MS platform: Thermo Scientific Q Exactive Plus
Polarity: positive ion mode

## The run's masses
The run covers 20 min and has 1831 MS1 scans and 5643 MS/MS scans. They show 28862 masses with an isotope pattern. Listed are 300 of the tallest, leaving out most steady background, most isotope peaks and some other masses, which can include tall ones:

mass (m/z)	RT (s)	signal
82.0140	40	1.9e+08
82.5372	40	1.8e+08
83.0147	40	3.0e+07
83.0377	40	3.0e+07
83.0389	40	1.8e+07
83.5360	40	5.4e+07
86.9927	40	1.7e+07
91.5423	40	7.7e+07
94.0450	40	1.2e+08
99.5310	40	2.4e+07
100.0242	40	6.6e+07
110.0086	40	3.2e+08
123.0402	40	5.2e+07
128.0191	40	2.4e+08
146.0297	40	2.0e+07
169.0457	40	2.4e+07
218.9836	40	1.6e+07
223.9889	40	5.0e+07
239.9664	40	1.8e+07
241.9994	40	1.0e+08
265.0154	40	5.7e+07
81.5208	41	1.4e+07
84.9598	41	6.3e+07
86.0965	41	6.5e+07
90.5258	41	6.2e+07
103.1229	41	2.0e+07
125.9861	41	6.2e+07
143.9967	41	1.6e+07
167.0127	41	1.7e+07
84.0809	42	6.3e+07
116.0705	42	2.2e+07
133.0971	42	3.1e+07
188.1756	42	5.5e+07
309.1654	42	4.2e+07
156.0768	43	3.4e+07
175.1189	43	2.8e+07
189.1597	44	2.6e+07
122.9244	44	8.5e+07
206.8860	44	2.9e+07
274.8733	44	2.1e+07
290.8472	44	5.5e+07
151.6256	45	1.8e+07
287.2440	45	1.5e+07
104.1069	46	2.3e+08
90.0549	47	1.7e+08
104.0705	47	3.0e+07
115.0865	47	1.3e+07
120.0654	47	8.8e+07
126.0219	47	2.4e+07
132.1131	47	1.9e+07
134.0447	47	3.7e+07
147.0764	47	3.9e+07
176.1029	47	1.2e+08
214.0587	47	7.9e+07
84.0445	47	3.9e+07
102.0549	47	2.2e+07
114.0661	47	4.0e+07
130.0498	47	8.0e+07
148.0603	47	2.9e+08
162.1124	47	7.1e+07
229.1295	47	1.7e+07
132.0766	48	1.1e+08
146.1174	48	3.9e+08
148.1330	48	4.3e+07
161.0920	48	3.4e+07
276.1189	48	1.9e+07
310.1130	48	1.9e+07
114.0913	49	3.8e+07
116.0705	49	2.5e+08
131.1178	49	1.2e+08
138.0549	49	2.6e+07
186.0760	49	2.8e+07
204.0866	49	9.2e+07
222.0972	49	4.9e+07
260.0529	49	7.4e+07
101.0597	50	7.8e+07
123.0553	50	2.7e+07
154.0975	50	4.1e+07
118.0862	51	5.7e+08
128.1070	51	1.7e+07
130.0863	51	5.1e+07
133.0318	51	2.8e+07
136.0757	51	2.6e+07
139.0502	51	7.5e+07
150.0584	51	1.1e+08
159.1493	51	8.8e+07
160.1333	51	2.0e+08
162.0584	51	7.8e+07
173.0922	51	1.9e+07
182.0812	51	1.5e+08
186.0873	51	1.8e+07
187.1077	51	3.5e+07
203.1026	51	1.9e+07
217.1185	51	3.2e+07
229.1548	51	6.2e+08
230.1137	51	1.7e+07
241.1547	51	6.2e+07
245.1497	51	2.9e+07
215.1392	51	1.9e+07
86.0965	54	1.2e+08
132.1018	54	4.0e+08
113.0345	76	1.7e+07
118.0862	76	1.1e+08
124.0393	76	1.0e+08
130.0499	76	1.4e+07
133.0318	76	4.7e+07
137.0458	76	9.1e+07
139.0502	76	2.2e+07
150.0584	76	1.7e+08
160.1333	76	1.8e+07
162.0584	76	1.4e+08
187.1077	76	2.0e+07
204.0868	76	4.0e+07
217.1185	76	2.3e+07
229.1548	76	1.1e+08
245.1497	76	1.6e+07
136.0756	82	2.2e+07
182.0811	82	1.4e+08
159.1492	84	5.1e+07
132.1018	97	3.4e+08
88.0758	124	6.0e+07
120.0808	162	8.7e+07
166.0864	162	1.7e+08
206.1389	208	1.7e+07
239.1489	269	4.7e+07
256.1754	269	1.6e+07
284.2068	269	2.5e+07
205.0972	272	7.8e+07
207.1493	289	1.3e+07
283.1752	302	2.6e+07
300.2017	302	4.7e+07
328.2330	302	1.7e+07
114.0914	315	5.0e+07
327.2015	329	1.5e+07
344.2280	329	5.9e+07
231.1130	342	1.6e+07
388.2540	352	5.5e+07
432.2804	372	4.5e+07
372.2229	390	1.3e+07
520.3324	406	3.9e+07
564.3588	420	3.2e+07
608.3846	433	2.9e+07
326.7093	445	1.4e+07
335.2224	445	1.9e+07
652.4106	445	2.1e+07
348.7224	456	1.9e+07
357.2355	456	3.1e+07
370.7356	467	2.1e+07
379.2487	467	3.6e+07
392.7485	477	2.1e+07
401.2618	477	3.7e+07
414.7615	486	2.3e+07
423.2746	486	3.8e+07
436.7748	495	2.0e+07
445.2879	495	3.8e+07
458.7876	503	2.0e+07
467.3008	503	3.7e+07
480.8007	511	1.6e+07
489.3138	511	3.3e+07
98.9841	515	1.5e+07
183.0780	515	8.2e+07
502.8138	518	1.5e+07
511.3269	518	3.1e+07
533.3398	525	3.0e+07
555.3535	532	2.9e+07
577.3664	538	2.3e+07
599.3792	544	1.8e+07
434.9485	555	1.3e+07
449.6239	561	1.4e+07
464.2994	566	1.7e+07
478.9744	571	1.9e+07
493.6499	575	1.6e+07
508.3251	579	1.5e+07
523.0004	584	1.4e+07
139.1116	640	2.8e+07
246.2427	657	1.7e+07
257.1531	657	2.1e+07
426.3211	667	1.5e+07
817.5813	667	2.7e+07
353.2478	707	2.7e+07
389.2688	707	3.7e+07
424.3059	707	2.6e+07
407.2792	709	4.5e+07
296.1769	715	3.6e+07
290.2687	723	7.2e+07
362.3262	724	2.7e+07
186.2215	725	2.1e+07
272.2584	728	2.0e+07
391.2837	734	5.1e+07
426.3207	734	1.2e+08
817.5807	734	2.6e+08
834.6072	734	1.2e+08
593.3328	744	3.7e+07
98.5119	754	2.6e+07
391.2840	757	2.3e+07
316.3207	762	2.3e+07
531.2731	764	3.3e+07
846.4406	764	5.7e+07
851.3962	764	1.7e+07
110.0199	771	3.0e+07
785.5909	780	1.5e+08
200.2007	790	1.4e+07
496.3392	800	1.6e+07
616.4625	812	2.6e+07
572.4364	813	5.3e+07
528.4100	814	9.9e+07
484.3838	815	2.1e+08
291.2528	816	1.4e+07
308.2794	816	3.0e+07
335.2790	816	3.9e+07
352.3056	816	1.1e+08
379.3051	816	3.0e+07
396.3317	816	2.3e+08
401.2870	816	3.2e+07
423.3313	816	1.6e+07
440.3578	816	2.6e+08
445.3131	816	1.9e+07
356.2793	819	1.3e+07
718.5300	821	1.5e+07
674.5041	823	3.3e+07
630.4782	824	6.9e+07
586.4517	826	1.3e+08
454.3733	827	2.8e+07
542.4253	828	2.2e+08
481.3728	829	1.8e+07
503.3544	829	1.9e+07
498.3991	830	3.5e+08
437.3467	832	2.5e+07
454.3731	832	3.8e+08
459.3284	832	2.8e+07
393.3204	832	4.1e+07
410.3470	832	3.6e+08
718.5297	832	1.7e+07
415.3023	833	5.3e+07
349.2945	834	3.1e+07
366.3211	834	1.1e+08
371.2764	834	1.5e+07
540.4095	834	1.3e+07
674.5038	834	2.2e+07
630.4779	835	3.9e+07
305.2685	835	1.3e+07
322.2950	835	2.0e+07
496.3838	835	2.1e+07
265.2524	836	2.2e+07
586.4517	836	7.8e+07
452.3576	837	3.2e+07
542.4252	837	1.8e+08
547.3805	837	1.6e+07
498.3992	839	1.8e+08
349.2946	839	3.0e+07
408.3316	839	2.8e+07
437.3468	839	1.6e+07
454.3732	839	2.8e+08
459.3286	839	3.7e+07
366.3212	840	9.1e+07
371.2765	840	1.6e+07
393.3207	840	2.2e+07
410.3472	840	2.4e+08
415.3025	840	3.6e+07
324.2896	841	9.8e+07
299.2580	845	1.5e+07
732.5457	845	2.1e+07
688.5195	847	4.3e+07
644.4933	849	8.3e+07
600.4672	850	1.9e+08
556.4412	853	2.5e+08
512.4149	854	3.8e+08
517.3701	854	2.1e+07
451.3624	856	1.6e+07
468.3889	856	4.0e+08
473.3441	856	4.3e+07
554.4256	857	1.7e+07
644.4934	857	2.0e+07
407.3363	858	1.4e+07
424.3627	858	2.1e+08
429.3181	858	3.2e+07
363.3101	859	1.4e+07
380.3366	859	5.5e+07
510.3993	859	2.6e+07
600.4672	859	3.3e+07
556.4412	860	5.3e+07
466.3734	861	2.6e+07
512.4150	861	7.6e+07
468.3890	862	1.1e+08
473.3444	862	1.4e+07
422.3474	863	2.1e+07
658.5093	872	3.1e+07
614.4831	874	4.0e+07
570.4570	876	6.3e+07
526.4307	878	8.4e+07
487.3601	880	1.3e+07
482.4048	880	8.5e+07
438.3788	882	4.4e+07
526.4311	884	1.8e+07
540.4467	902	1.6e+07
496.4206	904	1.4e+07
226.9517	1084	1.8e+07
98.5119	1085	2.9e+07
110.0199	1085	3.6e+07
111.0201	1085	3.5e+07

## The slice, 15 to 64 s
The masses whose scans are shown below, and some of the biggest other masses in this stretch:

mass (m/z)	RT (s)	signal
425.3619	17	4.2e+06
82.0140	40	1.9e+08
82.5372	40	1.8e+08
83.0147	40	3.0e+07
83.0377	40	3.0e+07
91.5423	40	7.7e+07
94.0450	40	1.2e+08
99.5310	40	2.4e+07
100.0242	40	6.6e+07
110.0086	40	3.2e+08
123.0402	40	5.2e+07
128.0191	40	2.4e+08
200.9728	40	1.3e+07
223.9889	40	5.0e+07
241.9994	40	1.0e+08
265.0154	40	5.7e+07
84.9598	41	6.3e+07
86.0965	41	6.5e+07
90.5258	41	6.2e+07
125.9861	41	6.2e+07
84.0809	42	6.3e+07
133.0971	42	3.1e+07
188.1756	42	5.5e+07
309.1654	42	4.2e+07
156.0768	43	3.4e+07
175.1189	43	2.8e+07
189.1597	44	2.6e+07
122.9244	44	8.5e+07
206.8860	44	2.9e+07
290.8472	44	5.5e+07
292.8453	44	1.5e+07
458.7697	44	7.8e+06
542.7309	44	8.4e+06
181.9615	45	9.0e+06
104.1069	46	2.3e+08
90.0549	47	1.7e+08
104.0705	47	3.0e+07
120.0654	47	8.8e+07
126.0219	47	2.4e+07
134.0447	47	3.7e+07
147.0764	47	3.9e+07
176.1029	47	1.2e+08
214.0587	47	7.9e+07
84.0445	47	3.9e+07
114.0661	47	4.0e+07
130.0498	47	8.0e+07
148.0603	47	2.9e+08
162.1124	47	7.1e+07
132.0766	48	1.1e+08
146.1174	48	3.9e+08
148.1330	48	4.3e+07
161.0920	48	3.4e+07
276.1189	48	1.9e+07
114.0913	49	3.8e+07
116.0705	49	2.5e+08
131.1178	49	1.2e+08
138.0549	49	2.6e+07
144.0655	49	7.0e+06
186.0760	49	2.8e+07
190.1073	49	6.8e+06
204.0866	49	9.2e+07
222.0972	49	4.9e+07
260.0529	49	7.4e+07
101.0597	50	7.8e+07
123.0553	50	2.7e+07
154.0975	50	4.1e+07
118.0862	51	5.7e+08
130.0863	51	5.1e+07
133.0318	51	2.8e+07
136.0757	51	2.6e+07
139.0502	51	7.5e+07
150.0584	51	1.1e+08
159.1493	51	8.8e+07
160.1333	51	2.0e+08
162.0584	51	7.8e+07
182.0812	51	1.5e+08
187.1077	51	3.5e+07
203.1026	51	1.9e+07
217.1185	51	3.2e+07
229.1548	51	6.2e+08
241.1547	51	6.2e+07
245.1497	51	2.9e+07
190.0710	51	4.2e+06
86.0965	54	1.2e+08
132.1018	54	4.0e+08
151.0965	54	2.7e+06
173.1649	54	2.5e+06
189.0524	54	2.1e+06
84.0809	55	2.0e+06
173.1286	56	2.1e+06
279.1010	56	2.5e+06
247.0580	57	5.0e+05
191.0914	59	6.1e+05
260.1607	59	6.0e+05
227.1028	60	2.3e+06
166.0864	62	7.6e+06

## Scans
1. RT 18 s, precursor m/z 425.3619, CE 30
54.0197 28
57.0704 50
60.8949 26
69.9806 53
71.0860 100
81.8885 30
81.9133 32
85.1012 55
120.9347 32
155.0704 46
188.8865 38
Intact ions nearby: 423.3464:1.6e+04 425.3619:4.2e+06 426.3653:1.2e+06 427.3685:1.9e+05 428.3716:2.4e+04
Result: [M+H]+ of C26H48O4; best candidate, uncertain: DINCH, CC(C)CCCCCCOC(=O)C1CCCCC1C(=O)OCCCCCCC(C)C.
Peaks:
  155.0704: C8H11O3+
  85.1012: C6H13+
  71.0860: C5H11+
  57.0704: C4H9+
Possible structures for C26H48O4 [M+H]+ (probability):
  0.63 DINCH, CC(C)CCCCCCOC(=O)C1CCCCC1C(=O)OCCCCCCC(C)C
  0.37 something else

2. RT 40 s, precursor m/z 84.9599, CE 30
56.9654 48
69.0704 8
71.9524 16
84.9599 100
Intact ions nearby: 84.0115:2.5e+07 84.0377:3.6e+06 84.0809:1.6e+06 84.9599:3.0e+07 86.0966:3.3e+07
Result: Neutral losses: CO to 56.9654.

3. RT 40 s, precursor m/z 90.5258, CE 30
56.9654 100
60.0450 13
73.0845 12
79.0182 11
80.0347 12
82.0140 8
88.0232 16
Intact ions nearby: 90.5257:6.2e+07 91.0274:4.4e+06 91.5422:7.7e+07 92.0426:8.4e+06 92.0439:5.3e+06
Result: Unknown.

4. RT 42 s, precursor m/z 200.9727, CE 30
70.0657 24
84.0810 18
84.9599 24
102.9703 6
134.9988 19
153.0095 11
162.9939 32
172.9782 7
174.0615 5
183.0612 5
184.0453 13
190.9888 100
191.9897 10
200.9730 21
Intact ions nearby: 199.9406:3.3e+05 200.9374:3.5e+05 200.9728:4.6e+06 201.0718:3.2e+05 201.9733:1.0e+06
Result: Probably not a sample metabolite as such: magnesium adduct ion, MgC8H3NO2S+.

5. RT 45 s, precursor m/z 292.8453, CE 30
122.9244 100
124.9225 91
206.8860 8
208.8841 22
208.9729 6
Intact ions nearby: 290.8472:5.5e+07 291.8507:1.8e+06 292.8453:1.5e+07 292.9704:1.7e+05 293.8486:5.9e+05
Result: Likely inorganic or metal-containing ion.

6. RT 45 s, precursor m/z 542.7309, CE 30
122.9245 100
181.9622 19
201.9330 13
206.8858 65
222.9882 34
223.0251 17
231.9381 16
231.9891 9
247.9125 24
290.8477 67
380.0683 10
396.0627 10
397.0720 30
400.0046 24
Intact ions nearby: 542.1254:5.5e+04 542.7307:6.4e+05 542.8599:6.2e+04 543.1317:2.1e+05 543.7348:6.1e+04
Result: Likely inorganic or metal-containing ion.

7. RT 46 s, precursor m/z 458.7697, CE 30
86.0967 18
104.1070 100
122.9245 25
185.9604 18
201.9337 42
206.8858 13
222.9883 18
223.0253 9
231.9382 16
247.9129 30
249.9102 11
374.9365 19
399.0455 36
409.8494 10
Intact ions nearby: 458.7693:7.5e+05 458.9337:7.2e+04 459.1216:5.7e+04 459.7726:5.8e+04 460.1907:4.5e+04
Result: Fragments with one fitting formula: 104.1070 C5H14NO+, 86.0967 C5H12N+.

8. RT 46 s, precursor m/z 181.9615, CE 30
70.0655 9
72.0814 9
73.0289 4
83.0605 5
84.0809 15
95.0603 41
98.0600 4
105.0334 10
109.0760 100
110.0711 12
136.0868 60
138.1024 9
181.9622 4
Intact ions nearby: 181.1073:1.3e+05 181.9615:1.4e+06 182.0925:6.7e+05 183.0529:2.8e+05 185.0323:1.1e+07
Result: No annotation.

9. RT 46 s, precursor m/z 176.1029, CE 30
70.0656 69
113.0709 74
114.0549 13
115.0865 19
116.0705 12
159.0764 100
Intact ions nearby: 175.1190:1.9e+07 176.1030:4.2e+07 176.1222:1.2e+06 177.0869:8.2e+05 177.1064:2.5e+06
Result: [M+H]+ of Citrulline (C6H13N3O3); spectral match. NC(=O)NCCCC(N)C(=O)O. Compound class: Organic acids and derivatives > Carboxylic acids and derivatives.
Peaks:
  159.0764: C6H11N2O3+ (loss of NH3)
  116.0705: C5H10NO2+ (loss of CH4N2O)
  115.0865: C5H11N2O+ (loss of CH3NO2)
  114.0549: C5H8NO2+ (loss of CH6N2O)
  113.0709: C5H9N2O+ (loss of CH5NO2)
  70.0656: C4H8N+

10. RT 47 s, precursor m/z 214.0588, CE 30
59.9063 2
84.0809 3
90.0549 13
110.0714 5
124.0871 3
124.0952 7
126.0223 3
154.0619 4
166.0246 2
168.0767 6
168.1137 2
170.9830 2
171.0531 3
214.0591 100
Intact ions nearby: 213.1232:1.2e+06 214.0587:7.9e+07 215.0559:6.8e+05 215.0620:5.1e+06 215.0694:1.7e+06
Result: Comes out with scan 9, and together they fit one molecule, C6H13N3O3, as [M+H]+ there and [M+K]+ here. That would make the ion C6H13KN3O3+.

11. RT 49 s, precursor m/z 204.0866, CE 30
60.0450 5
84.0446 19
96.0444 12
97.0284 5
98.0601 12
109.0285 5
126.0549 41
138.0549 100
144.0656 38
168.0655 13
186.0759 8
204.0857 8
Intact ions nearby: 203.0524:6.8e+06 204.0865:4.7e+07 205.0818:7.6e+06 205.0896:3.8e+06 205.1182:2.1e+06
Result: Composition C8H14NO5+; not identified further. Likely class: Organooxygen compounds.
Peaks:
  204.0857: C8H14NO5+ (precursor)
  186.0759: C8H12NO4+ (loss of H2O)
  168.0655: C8H10NO3+ (loss of 2 H2O)
  144.0656: C6H10NO3+ (loss of C2H4O2)
  138.0549: C7H8NO2+
  126.0549: C6H8NO2+ (loss of C2H6O3)
  109.0285: C6H5O2+
  98.0601: C5H8NO+
  97.0284: C5H5O2+
  96.0444: C5H6NO+
  84.0446: C4H6NO+
  60.0450: C2H6NO+

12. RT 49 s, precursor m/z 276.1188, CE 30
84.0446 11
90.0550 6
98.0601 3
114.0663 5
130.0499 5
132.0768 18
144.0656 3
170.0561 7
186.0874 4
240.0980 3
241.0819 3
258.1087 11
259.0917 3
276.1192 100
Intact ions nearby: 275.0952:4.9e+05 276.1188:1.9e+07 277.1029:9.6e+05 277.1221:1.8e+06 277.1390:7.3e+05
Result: Composition C10H18N3O6+; not identified further.
Peaks:
  276.1192: C10H18N3O6+ (precursor)
  259.0917: C10H15N2O6+ (loss of NH3)
  258.1087: C10H16N3O5+ (loss of H2O)
  241.0819: C10H13N2O5+ (loss of H2O + NH3)
  240.0980: C10H14N3O4+ (loss of 2 H2O)
  186.0874: C7H12N3O3+ (loss of C3H6O3)
  170.0561: C6H8N3O3+
  144.0656: C6H10NO3+
  132.0768: C4H10N3O2+
  130.0499: C5H8NO3+
  114.0663: C4H8N3O+
  98.0601: C5H8NO+
  90.0550: C3H8NO2+
  84.0446: C4H6NO+

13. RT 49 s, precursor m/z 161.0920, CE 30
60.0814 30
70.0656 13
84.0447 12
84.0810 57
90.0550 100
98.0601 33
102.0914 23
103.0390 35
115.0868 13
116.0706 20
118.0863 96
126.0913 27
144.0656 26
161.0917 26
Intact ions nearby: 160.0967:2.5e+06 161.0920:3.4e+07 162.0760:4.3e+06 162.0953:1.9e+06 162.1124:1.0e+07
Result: C6H13N2O3+; most likely C6H12N2O3 as [M+H]+. No structure assigned.
Peaks:
  161.0917: C6H13N2O3+ (precursor)
  144.0656: C6H10NO3+ (loss of NH3)
  118.0863: C5H12NO2+ (loss of HNCO)
  116.0706: C5H10NO2+ (loss of CH3NO)
  115.0868: C5H11N2O+ (loss of CH2O2)
  103.0390: C4H7O3+ (loss of C2H6N2)
  102.0914: C5H12NO+ (loss of CHNO2)
  98.0601: C5H8NO+ (loss of CH5NO2)
  90.0550: C3H8NO2+ (loss of C3H5NO)
  84.0810: C5H10N+ (loss of CH3NO3)
  84.0447: C4H6NO+ (loss of C2H7NO2)
  70.0656: C4H8N+ (loss of C2H5NO3)
  60.0814: C3H10N+
Possible structures for C6H12N2O3 [M+H]+ (probability):
  0.18 beta-Ala-Ala, CC(NC(=O)CCN)C(=O)O
  0.05 alanyl-L-alanine, CC(N)C(=O)NC(C)C(=O)O
  0.77 something else

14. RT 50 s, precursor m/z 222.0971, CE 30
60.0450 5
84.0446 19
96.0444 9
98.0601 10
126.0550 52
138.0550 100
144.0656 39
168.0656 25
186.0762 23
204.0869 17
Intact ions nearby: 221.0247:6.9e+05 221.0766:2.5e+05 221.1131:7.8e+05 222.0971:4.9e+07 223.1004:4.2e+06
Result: N-acetylglucosamine, C8H15NO6, [M+H]+, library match (level 2). SMILES OC1C(CO)OC(O)C(N=C(C)O)C1O Ambiguous: N-Acetyl-D-Mannosamine (CC(O)=NC(C=O)C(O)C(O)C(O)CO) fits too. Compound class: Organooxygen compounds.
Peaks:
  204.0869: C8H14NO5+ (loss of H2O)
  186.0762: C8H12NO4+ (loss of 2 H2O)
  168.0656: C8H10NO3+ (loss of 3 H2O)
  144.0656: C6H10NO3+ (loss of C2H6O3)
  138.0550: C7H8NO2+
  126.0550: C6H8NO2+
  98.0601: C5H8NO+
  96.0444: C5H6NO+
  84.0446: C4H6NO+
  60.0450: C2H6NO+

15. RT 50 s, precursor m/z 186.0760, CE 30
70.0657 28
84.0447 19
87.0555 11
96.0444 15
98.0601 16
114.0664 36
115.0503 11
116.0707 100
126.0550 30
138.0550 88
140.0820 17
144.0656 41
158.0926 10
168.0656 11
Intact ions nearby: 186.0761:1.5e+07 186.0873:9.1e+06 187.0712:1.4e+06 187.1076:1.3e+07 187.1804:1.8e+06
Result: Comes out with scan 14, and together they fit one molecule, C8H15NO6, as [M+H]+ there and [M+H-2H2O]+ here. The ion is then C8H12NO4+.
Peaks:
  168.0656: C8H10NO3+ (loss of H2O)
  144.0656: C6H10NO3+ (loss of C2H2O)
  138.0550: C7H8NO2+ (loss of CH4O2)
  126.0550: C6H8NO2+ (loss of C2H4O2)
  116.0707: C5H10NO2+ (loss of C3H2O2)
  98.0601: C5H8NO+ (loss of C3H4O3)
  96.0444: C5H6NO+ (loss of C3H6O3)
  84.0447: C4H6NO+
  70.0657: C4H8N+

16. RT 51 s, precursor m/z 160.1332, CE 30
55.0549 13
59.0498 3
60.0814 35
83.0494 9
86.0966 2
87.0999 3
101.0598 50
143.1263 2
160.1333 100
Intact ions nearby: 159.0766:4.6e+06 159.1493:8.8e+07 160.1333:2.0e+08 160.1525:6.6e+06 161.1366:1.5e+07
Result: Composition C8H18NO2+; not identified further.
Peaks:
  160.1333: C8H18NO2+ (precursor)
  101.0598: C5H9O2+ (loss of C3H9N)
  86.0966: C5H12N+ (loss of C3H6O2)
  83.0494: C5H7O+
  60.0814: C3H10N+
  59.0498: C3H7O+
  55.0549: C4H7+

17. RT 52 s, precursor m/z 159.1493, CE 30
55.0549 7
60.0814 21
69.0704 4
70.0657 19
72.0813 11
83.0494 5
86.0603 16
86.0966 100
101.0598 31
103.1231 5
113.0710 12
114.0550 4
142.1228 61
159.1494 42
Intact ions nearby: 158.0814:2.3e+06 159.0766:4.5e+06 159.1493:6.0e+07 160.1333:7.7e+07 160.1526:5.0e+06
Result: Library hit: C3:0 Cadaverine; C8H18N2O; [M+H]+; CCC(=O)NCCCCCN.
Peaks:
  159.1494: C8H19N2O+ (precursor)
  142.1228: C8H16NO+ (loss of NH3)
  103.1231: C5H15N2+ (loss of C3H4O)
  86.0966: C5H12N+ (loss of C3H7NO)
  86.0603: C4H8NO+ (loss of C4H11N)
  83.0494: C5H7O+
  72.0813: C4H10N+ (loss of C4H9NO)
  70.0657: C4H8N+ (loss of C4H11NO)
  69.0704: C5H9+ (loss of C3H10N2O)
  60.0814: C3H10N+ (loss of C5H9NO)
  55.0549: C4H7+

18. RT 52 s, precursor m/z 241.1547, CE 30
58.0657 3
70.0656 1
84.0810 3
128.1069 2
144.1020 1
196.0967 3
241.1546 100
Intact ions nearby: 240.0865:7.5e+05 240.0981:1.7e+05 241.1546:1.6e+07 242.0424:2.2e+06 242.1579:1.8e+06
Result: Composition C12H21N2O3+; not identified further. Likely class: Carboxylic acids and derivatives.
Peaks:
  241.1546: C12H21N2O3+ (precursor)
  196.0967: C10H14NO3+ (loss of C2H7N)
  144.1020: C7H14NO2+ (loss of C5H7NO)
  128.1069: C7H14NO+
  84.0810: C5H10N+
  70.0656: C4H8N+
  58.0657: C3H8N+

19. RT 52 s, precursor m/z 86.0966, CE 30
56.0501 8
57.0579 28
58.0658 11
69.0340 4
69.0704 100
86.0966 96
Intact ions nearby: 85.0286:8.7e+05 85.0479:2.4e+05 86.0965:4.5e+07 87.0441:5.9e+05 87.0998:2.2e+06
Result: Composition C5H12N+; not identified further. Possibly formed in the source.
Peaks:
  86.0966: C5H12N+ (precursor)
  69.0704: C5H9+ (loss of NH3)
  58.0658: C3H8N+ (loss of C2H4)
  56.0501: C3H6N+ (loss of C2H6)

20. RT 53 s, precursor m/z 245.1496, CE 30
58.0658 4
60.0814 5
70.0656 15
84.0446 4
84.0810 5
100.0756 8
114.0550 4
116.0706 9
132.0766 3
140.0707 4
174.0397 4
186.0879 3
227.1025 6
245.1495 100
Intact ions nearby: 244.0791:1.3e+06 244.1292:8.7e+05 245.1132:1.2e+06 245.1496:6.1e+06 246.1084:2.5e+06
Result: Composition C11H21N2O4+; not identified further. Likely class: Carboxylic acids and derivatives.
Peaks:
  245.1495: C11H21N2O4+ (precursor)
  140.0707: C7H10NO2+
  116.0706: C5H10NO2+
  114.0550: C5H8NO2+
  100.0756: C5H10NO+
  84.0810: C5H10N+
  84.0446: C4H6NO+
  70.0656: C4H8N+
  60.0814: C3H10N+
  58.0658: C3H8N+

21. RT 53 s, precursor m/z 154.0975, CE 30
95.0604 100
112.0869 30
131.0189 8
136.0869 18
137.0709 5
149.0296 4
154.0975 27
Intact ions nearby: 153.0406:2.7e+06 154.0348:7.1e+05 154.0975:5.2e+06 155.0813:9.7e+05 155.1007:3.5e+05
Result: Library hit: N-Acetylhistamine; C7H11N3O; [M+H]+; CC(=O)NCCc1c[nH]cn1. Compound class: Carboxylic acids and derivatives.
Peaks:
  154.0975: C7H12N3O+ (precursor)
  137.0709: C7H9N2O+ (loss of NH3)
  136.0869: C7H10N3+ (loss of H2O)
  112.0869: C5H10N3+ (loss of C2H2O)
  95.0604: C5H7N2+ (loss of C2H5NO)

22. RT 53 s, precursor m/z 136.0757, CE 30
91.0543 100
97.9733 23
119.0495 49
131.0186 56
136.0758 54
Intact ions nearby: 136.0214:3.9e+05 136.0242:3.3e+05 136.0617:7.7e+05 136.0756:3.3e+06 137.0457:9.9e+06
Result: Composition C8H10NO+; not identified further. Possibly formed in the source.
Peaks:
  136.0758: C8H10NO+ (precursor)
  119.0495: C8H7O+ (loss of NH3)
  91.0543: C7H7+ (loss of CH3NO)

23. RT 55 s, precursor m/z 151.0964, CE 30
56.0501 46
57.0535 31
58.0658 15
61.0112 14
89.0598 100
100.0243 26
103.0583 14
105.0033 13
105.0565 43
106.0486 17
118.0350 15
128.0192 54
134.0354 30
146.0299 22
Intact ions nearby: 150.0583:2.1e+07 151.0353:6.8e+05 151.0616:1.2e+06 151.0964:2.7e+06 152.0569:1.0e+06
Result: [M+H]+ of C6H14O4; best candidate, uncertain: Triethylene glycol, OCCOCCOCCO. Some main peaks are unassigned, so the spectrum may be mixed.

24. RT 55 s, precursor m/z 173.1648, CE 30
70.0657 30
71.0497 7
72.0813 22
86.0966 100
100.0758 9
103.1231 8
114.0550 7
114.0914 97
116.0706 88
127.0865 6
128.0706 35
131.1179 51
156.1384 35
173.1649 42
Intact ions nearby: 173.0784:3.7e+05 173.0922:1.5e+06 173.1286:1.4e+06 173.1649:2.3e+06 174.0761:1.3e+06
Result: C9H21N2O+; most likely C9H20N2O as [M+H]+. No structure assigned. Likely class: Carboximidic acids and derivatives.
Peaks:
  173.1649: C9H21N2O+ (precursor)
  156.1384: C9H18NO+ (loss of NH3)
  131.1179: C6H15N2O+ (loss of C3H6)
  114.0914: C6H12NO+ (loss of C3H9N)
  103.1231: C5H15N2+ (loss of C4H6O)
  100.0758: C5H10NO+ (loss of C4H11N)
  86.0966: C5H12N+ (loss of C4H9NO)
  72.0813: C4H10N+
  71.0497: C4H7O+
  70.0657: C4H8N+
Possible structures for C9H20N2O [M+H]+ (probability):
  0.10 N-(5-aminopentyl)butanamide, CCCC(=O)NCCCCCN (in silico)
  0.09 N-(5-aminopentyl)-2-methylpropanamide, CC(C)C(=O)NCCCCCN
  0.81 something else

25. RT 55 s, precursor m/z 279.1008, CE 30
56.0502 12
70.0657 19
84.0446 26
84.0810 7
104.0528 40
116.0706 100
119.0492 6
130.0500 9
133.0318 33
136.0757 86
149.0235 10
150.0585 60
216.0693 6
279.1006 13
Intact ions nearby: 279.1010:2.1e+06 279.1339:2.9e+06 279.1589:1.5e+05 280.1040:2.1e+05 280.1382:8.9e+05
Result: [M+H]+ of C10H18N2O5S; best candidate, uncertain: gamma-Glutamylmethionine, CSCCC(NC(=O)CCC(N)C(=O)O)C(=O)O. Likely class: Carboxylic acids and derivatives. The spectrum may be mixed.
Peaks:
  279.1006: C10H19N2O5S+ (precursor)
  216.0693: C9H14NO3S+ (loss of CH5NO2)
  150.0585: C5H12NO2S+
  149.0235: C8H5O3+
  136.0757: C8H10NO+
  133.0318: C5H9O2S+
  130.0500: C5H8NO3+
  119.0492: C8H7O+
  116.0706: C5H10NO2+
  104.0528: C4H10NS+
  84.0810: C5H10N+
  84.0446: C4H6NO+
  70.0657: C4H8N+
  56.0502: C3H6N+
Possible structures for C10H18N2O5S [M+H]+ (probability):
  0.53 gamma-Glutamylmethionine, CSCCC(NC(=O)CCC(N)C(=O)O)C(=O)O
  0.47 something else

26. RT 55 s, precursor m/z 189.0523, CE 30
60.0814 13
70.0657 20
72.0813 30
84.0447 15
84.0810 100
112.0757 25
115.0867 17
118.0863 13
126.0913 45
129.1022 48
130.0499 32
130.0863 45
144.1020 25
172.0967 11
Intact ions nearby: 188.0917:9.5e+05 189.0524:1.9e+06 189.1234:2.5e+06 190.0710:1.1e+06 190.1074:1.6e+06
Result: Elutes with scan 23, and the two masses fit one molecule, C6H14O4, as [M+H]+ there and [M+K]+ here. From this scan alone: Fragments with one fitting formula: 130.0499 C5H8NO3+, 112.0757 C6H10NO+, 84.0810 C5H10N+, 84.0447 C4H6NO+, 72.0813 C4H10N+, 70.0657 C4H8N+, 60.0814 C3H10N+. The spectrum may be mixed.

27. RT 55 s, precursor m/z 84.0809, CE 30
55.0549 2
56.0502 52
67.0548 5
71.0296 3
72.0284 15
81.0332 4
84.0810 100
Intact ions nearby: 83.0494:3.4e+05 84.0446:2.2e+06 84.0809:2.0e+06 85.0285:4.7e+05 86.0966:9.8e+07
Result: C5H10N+; most likely C5H9N as [M+H]+. No structure assigned. The spectrum may be mixed.
Peaks:
  84.0810: C5H10N+ (precursor)
  67.0548: C5H7+ (loss of NH3)
  56.0502: C3H6N+ (loss of C2H4)
  55.0549: C4H7+ (loss of CH3N)

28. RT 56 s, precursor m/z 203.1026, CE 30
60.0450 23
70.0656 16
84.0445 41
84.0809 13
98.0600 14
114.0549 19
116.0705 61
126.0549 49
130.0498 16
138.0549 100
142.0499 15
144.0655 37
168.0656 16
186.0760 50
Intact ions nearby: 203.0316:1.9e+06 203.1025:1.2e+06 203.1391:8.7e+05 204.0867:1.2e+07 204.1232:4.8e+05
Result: Composition C8H15N2O4+; not identified further. Likely class: Carboxylic acids and derivatives.
Peaks:
  186.0760: C8H12NO4+ (loss of NH3)
  168.0656: C8H10NO3+ (loss of H2O + NH3)
  144.0655: C6H10NO3+ (loss of C2H5NO)
  142.0499: C6H8NO3+ (loss of C2H7NO)
  138.0549: C7H8NO2+
  130.0498: C5H8NO3+ (loss of C3H7NO)
  126.0549: C6H8NO2+ (loss of C2H7NO2)
  116.0705: C5H10NO2+ (loss of C3H5NO2)
  114.0549: C5H8NO2+ (loss of C3H7NO2)
  98.0600: C5H8NO+
  84.0809: C5H10N+
  84.0445: C4H6NO+
  70.0656: C4H8N+
  60.0450: C2H6NO+

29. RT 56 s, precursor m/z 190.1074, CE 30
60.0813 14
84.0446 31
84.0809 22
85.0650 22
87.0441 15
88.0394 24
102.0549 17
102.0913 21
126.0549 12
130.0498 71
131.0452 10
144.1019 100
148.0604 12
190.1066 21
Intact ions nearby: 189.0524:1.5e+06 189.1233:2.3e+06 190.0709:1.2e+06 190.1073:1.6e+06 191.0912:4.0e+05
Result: Composition C8H16NO4+; not identified further. Likely class: Carboxylic acids and derivatives.
Peaks:
  190.1066: C8H16NO4+ (precursor)
  148.0604: C5H10NO4+ (loss of C3H6)
  144.1019: C7H14NO2+ (loss of CH2O2)
  130.0498: C5H8NO3+ (loss of C3H8O)
  126.0549: C6H8NO2+
  102.0913: C5H12NO+ (loss of C3H4O3)
  102.0549: C4H8NO2+ (loss of C4H8O2)
  88.0394: C3H6NO2+
  87.0441: C4H7O2+
  85.0650: C5H9O+
  84.0809: C5H10N+
  84.0446: C4H6NO+
  60.0813: C3H10N+

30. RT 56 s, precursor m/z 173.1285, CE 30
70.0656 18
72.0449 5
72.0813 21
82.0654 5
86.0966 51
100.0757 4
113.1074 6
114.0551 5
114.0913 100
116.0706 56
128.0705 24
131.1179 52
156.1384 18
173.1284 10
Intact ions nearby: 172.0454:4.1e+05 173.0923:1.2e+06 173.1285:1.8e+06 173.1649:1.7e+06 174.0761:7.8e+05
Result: Composition C8H17N2O2+; not identified further. Likely class: Carboxylic acids and derivatives.
Peaks:
  173.1284: C8H17N2O2+ (precursor)
  131.1179: C6H15N2O+ (loss of C2H2O)
  128.0705: C6H10NO2+ (loss of C2H7N)
  116.0706: C5H10NO2+ (loss of C3H7N)
  114.0913: C6H12NO+ (loss of C2H5NO)
  114.0551: C5H8NO2+ (loss of C3H9N)
  113.1074: C6H13N2+ (loss of C2H4O2)
  100.0757: C5H10NO+ (loss of C3H7NO)
  86.0966: C5H12N+ (loss of C3H5NO2)
  82.0654: C5H8N+ (loss of C3H9NO2)
  72.0813: C4H10N+
  72.0449: C3H6NO+
  70.0656: C4H8N+

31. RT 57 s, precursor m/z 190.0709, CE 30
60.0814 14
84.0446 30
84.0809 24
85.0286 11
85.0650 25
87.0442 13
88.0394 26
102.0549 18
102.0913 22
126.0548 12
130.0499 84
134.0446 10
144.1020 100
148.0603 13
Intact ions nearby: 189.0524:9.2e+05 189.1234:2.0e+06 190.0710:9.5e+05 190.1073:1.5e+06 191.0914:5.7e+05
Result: Composition C7H12NO5+; not identified further. Likely class: Carboxylic acids and derivatives. The spectrum may be mixed.
Peaks:
  148.0603: C5H10NO4+ (loss of C2H2O)
  134.0446: C4H8NO4+ (loss of C3H4O)
  130.0499: C5H8NO3+ (loss of C2H4O2)
  126.0548: C6H8NO2+ (loss of CH2O2 + H2O)
  102.0913: C5H12NO+ (loss of C2O4)
  102.0549: C4H8NO2+ (loss of C3H4O3)
  88.0394: C3H6NO2+
  87.0442: C4H7O2+
  85.0650: C5H9O+
  85.0286: C4H5O2+
  84.0809: C5H10N+
  84.0446: C4H6NO+
  60.0814: C3H10N+

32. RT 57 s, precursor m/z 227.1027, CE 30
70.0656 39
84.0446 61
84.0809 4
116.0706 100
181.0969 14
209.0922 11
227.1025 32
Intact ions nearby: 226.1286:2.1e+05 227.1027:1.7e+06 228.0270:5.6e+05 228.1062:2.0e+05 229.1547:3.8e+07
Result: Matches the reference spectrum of PyroGlu-Pro. Formula C10H14N2O4, ion [M+H]+, structure O=C1CCC(C(=O)N2CCCC2C(=O)O)N1. Belongs to Carboxylic acids and derivatives.
Peaks:
  227.1025: C10H15N2O4+ (precursor)
  209.0922: C10H13N2O3+ (loss of H2O)
  181.0969: C9H13N2O2+ (loss of CH2O2)
  116.0706: C5H10NO2+
  84.0809: C5H10N+
  84.0446: C4H6NO+
  70.0656: C4H8N+ pyrrolinium (proline/pyrrolidine immonium)

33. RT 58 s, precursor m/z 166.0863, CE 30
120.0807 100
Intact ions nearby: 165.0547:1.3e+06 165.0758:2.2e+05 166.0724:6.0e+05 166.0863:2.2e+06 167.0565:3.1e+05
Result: Composition C9H12NO2+; not identified further. Likely class: Carboxylic acids and derivatives.
Peaks:
  120.0807: C8H10N+ (loss of CH2O2)

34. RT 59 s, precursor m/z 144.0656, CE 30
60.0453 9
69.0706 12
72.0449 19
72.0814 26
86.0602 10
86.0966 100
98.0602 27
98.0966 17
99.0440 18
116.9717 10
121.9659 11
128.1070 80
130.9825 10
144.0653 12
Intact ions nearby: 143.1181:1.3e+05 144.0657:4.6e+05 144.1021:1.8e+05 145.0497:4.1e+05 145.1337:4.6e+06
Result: Elutes with scan 14, whose fragments include this mass, so it may be a piece formed before the scan. Going by this scan only: Composition C6H10NO3+; not identified further. Some main peaks are unassigned, so the spectrum may be mixed.

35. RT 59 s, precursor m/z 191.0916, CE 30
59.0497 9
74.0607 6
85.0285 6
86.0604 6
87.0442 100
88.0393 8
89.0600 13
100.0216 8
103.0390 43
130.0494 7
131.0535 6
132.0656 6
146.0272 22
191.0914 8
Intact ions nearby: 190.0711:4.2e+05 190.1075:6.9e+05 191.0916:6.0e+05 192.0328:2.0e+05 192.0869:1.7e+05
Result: Composition C8H15O5+; not identified further.
Peaks:
  191.0914: C8H15O5+ (precursor)
  103.0390: C4H7O3+ (loss of C4H8O2)
  89.0600: C4H9O2+
  87.0442: C4H7O2+
  85.0285: C4H5O2+
  59.0497: C3H7O+
Possible structures for C8H14O5 [M+H]+ (probability):
  0.17 2-(1,3-dioxolan-2-ylmethoxymethyl)-1,3-dioxolane, C1COC(COCC2OCCO2)O1
  0.03 2-[2-[2-(2-hydroxyethoxy)ethenoxy]ethenoxy]ethanol, OCCOC=COC=COCCO
  0.80 something else

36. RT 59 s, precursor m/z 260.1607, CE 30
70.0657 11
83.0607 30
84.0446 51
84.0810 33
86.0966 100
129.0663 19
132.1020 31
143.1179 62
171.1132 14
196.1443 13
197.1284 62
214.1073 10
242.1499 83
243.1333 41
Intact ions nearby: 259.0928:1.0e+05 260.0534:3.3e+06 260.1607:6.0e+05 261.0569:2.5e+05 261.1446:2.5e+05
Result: C11H22N3O4+; most likely C11H21N3O4 as [M+H]+. No structure assigned. Likely class: Carboxylic acids and derivatives.
Peaks:
  243.1333: C11H19N2O4+ (loss of NH3)
  242.1499: C11H20N3O3+ (loss of H2O)
  214.1073: C10H16NO4+ (loss of CH6N2)
  197.1284: C10H17N2O2+ (loss of CH5NO2)
  196.1443: C10H18N3O+ (loss of CH2O2 + H2O)
  171.1132: C8H15N2O2+ (loss of C3H7NO2)
  143.1179: C7H15N2O+
  132.1020: C6H14NO2+
  129.0663: C5H9N2O2+
  86.0966: C5H12N+
  84.0810: C5H10N+
  84.0446: C4H6NO+
  83.0607: C4H7N2+
  70.0657: C4H8N+
Possible structures for C11H21N3O4 [M+H]+ (probability):
  0.13 Gln-Ile, CCC(C)C(NC(=O)C(N)CCC(N)=O)C(=O)O
  0.04 Gln-Leu, CC(C)CC(NC(=O)C(N)CCC(N)=O)C(=O)O
  0.83 something else

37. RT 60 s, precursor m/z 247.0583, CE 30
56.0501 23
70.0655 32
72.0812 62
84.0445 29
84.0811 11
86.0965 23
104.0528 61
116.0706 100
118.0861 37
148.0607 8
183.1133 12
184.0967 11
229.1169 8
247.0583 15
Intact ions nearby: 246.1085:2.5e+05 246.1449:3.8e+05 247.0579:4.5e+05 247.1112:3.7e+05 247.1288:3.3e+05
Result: Fragments with one fitting formula: 148.0607 C5H10NO4+, 118.0861 C5H12NO2+, 116.0706 C5H10NO2+, 86.0965 C5H12N+, 84.0811 C5H10N+, 84.0445 C4H6NO+, 72.0812 C4H10N+, 70.0655 C4H8N+, 56.0501 C3H6N+. The spectrum may be mixed.

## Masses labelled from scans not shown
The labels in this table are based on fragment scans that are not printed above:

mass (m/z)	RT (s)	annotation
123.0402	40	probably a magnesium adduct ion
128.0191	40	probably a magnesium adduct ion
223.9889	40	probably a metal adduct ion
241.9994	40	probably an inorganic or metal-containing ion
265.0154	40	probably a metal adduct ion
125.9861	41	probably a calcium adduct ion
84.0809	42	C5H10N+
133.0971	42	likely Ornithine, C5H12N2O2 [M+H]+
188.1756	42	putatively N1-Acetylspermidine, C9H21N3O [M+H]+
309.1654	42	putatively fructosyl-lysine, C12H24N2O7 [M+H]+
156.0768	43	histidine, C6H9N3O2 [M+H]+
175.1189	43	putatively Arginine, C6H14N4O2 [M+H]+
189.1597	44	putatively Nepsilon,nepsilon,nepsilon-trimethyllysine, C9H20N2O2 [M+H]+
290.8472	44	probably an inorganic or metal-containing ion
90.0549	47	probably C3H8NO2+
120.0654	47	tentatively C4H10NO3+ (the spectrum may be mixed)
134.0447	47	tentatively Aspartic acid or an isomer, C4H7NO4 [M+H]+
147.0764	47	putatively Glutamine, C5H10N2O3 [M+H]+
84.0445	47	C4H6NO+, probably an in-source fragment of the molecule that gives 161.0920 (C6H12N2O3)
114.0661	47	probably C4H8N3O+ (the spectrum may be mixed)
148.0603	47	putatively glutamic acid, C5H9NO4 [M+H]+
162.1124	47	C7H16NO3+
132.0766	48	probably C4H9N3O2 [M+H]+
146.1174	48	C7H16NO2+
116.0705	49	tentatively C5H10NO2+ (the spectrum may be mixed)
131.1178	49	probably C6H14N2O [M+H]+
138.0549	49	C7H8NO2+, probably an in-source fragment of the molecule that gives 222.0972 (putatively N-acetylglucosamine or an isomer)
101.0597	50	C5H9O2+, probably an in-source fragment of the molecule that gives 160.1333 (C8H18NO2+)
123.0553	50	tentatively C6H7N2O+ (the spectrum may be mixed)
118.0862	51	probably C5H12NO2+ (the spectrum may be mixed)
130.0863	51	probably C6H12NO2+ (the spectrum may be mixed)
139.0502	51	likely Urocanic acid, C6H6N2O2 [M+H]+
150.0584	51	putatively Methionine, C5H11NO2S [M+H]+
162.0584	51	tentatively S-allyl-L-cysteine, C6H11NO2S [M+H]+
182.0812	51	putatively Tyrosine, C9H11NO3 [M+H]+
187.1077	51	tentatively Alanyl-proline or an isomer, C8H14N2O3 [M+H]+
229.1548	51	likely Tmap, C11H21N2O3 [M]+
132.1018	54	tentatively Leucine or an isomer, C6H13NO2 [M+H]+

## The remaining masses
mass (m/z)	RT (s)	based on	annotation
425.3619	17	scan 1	tentatively DINCH, C26H48O4 [M+H]+, usually a lab contaminant
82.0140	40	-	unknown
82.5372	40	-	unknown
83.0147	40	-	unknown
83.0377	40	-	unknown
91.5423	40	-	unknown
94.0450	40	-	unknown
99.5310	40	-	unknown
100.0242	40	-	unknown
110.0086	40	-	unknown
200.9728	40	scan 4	probably a magnesium adduct ion
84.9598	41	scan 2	unknown
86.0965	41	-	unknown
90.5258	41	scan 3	unknown
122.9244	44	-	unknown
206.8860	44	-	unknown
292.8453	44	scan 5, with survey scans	probably an isotope peak of 290.8472
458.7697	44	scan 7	unknown
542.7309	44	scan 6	probably an inorganic or metal-containing ion
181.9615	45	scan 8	unknown
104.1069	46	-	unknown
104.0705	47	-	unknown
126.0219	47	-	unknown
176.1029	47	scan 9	putatively Citrulline, C6H13N3O3 [M+H]+
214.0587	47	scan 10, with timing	probably [M+K]+ of the molecule that gives 176.1029 (putatively Citrulline)
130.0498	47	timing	probably [M+H-NH3]+ of the molecule that gives 147.0764 (putatively Glutamine)
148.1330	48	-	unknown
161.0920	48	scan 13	probably C6H12N2O3 [M+H]+
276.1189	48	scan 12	C10H18N3O6+
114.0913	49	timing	probably [M+H-NH3]+ of the molecule that gives 131.1178 (C6H14N2O)
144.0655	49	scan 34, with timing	C6H10NO3+, probably an in-source fragment of the molecule that gives 222.0972 (putatively N-acetylglucosamine or an isomer)
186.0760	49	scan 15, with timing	probably [M+H-2H2O]+ of the molecule that gives 222.0972 (putatively N-acetylglucosamine or an isomer)
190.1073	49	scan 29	C8H16NO4+
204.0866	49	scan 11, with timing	probably [M+H-H2O]+ of the molecule that gives 222.0972 (putatively N-acetylglucosamine or an isomer)
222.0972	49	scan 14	putatively N-acetylglucosamine or an isomer, C8H15NO6 [M+H]+
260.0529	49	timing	probably [M+K]+ of the molecule that gives 222.0972 (putatively N-acetylglucosamine or an isomer)
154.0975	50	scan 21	putatively N-Acetylhistamine, C7H11N3O [M+H]+
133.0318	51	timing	probably [M+H-NH3]+ of the molecule that gives 150.0584 (putatively Methionine)
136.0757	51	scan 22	C8H10NO+
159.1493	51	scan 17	putatively C3:0 Cadaverine, C8H18N2O [M+H]+
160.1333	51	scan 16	C8H18NO2+
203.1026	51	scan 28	C8H15N2O4+
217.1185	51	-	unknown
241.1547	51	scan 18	C12H21N2O3+
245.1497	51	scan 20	C11H21N2O4+
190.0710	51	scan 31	C7H12NO5+ (the spectrum may be mixed)
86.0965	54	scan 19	C5H12N+
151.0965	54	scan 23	tentatively Triethylene glycol, C6H14O4 [M+H]+ (the spectrum may be mixed), usually a lab contaminant
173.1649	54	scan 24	probably C9H20N2O [M+H]+
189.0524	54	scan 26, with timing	probably [M+K]+ of the molecule that gives 151.0965 (tentatively Triethylene glycol), usually a lab contaminant
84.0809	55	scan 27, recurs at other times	probably C5H9N [M+H]+ (the spectrum may be mixed) (perhaps background, or a peak's tail)
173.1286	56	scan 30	C8H17N2O2+
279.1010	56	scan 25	tentatively gamma-Glutamylmethionine, C10H18N2O5S [M+H]+ (the spectrum may be mixed)
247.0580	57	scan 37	unknown
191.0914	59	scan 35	C8H15O5+
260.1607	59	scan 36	probably C11H21N3O4 [M+H]+
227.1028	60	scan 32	putatively PyroGlu-Pro, C10H14N2O4 [M+H]+
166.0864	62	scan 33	C9H12NO2+

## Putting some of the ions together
- At 47 s, 2 masses probably come from one molecule, putatively Citrulline (C6H13N3O3): 176.1029 [M+H]+ and 214.0587 [M+K]+.
- At 47 s, 2 masses probably come from one molecule, putatively Glutamine (C5H10N2O3): 147.0764 [M+H]+ and 130.0498 [M+H-NH3]+.
- At 48 s, 2 masses probably come from one molecule, C6H12N2O3: 161.0920 [M+H]+ and 84.0445 fragment.
- At 49 s, 6 masses probably come from one molecule, putatively N-acetylglucosamine or an isomer (C8H15NO6): 222.0972 [M+H]+, 260.0529 [M+K]+, 204.0866 [M+H-H2O]+, 186.0760 [M+H-2H2O]+, 138.0549 fragment and 144.0655 fragment.
- At 49 s, 2 masses probably come from one molecule, C6H14N2O: 131.1178 [M+H]+ and 114.0913 [M+H-NH3]+.
- At 51 s, 2 masses probably come from one molecule, putatively Methionine (C5H11NO2S): 150.0584 [M+H]+ and 133.0318 [M+H-NH3]+.
- At 54 s, 2 masses probably come from one molecule, tentatively Triethylene glycol (C6H14O4), usually a lab contaminant: 151.0965 [M+H]+ and 189.0524 [M+K]+.